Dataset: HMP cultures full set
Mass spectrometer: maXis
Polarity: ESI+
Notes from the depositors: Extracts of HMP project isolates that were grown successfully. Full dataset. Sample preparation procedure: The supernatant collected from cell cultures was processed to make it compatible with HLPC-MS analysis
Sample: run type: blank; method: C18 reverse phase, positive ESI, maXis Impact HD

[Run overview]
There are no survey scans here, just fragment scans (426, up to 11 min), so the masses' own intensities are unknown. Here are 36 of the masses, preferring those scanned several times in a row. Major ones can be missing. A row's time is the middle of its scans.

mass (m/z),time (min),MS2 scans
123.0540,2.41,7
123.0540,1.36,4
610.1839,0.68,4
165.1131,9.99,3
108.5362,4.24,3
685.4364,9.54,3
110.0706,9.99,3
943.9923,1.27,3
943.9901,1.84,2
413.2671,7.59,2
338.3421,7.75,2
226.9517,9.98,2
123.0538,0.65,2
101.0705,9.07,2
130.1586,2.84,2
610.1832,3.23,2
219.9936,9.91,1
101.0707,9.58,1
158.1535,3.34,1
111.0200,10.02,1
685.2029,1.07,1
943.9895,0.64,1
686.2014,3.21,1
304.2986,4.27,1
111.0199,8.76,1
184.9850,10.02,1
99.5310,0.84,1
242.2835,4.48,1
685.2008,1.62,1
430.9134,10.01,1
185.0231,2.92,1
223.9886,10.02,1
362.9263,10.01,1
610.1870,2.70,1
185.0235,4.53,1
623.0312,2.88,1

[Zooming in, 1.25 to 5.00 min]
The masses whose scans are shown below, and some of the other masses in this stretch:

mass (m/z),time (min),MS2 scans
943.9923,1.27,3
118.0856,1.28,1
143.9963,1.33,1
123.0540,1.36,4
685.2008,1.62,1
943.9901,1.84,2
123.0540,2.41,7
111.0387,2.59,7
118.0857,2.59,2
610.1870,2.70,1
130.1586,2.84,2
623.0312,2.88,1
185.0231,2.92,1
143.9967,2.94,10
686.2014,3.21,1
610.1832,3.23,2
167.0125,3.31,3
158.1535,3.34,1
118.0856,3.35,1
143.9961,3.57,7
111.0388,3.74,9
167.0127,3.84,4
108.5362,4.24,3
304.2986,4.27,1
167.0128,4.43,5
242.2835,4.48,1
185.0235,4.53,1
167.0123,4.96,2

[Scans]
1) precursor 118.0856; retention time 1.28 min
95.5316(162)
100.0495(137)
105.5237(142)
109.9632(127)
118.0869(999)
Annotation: Ion formula probably C5H12NO2+. This scan alone may not settle the call.

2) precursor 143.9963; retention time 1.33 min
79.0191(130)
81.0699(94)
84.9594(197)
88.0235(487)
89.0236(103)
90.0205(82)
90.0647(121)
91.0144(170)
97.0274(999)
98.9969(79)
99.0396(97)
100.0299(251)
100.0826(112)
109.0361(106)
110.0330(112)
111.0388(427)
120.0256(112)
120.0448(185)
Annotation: Unassigned.

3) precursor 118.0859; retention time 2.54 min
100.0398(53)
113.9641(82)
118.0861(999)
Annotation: Ion formula probably C5H12NO2+. This scan alone may not settle the call.

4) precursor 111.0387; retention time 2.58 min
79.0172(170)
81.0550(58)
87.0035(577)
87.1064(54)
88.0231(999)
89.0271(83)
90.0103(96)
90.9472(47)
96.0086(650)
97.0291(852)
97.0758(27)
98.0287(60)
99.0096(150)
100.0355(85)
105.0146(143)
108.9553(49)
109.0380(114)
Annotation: No annotation.

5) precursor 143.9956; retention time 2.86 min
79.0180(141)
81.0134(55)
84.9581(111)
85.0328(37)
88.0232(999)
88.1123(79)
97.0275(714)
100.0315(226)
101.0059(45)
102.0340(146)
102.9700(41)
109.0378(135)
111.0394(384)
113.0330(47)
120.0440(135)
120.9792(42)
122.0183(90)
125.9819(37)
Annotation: Unknown.

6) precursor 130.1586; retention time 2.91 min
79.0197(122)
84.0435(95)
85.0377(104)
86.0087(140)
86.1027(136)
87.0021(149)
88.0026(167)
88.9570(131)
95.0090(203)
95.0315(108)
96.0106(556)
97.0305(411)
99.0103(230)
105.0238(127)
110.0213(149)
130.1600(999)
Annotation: Ion formula probably C8H20N+. This spectrum alone may not be enough to confirm it. Much of the strong signal is not assigned to this ion.

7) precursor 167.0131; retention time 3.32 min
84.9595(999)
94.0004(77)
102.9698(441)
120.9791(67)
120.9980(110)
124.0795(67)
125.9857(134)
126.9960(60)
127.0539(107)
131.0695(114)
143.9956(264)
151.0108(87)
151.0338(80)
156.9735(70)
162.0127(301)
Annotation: Reads as inorganic or metal-containing ion.

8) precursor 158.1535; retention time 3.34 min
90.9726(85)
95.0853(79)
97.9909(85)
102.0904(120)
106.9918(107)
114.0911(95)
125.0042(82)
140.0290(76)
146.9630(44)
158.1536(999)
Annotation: Likely formula C9H19NO ([M+H]+, ion C9H20NO+).

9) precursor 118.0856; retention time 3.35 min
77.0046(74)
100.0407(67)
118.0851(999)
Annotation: Ion formula probably C5H12NO2+.

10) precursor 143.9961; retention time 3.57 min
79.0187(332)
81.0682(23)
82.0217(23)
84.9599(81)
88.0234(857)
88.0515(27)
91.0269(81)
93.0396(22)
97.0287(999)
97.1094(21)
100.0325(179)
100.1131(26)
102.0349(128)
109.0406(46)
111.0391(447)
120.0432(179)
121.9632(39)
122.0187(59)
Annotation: No annotation.

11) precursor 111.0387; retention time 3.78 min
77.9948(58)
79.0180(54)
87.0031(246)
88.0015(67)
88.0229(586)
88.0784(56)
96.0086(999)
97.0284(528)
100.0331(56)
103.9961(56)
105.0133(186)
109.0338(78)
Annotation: Unassigned.

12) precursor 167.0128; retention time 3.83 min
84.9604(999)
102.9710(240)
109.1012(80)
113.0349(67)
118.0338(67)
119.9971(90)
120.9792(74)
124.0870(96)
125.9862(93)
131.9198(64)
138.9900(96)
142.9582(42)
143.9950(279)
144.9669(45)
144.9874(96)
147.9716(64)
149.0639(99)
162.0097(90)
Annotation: Reads as inorganic or metal-containing ion.

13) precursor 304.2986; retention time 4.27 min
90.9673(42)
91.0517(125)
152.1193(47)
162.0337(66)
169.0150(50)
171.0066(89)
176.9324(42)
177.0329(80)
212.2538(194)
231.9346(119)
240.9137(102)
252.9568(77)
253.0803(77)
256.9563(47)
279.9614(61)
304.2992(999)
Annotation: Ion formula probably C21H38N+. This scan alone may not settle the call.

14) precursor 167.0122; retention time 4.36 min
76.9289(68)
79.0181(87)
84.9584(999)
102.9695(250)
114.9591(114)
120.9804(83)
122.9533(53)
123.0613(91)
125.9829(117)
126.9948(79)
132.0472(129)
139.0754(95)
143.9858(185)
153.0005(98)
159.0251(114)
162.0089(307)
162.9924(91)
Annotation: Reads as inorganic or metal-containing ion. This scan alone may not settle the call.

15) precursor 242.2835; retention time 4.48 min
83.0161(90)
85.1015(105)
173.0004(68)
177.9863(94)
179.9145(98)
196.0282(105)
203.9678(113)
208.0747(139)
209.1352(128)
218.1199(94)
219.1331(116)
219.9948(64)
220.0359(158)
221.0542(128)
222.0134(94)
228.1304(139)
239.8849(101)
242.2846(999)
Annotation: Ion formula probably C16H36N+.

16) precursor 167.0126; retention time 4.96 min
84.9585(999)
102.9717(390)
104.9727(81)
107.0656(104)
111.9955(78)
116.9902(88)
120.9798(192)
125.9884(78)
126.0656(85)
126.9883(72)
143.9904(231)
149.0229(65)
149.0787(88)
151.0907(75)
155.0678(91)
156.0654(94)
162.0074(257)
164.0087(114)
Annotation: Reads as inorganic or metal-containing ion. This scan alone may not settle the call.

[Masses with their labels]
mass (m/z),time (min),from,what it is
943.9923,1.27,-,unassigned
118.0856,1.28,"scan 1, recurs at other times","tentatively C5H12NO2+ (perhaps background, or a peak's tail)"
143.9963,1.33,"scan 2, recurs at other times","unassigned (perhaps background, or a peak's tail)"
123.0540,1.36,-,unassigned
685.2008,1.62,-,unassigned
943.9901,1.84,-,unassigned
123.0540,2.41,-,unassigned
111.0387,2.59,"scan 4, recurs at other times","unassigned (perhaps background, or a peak's tail)"
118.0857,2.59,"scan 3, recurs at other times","tentatively C5H12NO2+ (perhaps background, or a peak's tail)"
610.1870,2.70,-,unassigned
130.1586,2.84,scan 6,tentatively C8H20N+ (the spectrum may be mixed)
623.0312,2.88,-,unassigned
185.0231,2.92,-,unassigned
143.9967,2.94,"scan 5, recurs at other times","unassigned (perhaps background, or a peak's tail)"
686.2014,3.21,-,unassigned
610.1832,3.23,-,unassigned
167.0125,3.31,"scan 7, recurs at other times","probably an inorganic or metal-containing ion (perhaps background, or a peak's tail)"
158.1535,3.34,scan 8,probably C9H19NO [M+H]+
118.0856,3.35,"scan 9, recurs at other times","tentatively C5H12NO2+ (perhaps background, or a peak's tail)"
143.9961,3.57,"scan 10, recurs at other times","unassigned (perhaps background, or a peak's tail)"
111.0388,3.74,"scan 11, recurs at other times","unassigned (perhaps background, or a peak's tail)"
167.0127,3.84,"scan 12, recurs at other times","probably an inorganic or metal-containing ion (perhaps background, or a peak's tail)"
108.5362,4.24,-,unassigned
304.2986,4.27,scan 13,tentatively C21H38N+
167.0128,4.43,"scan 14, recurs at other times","probably an inorganic or metal-containing ion (perhaps background, or a peak's tail)"
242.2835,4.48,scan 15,tentatively C16H36N+
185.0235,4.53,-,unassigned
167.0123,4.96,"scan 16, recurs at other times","probably an inorganic or metal-containing ion (perhaps background, or a peak's tail)"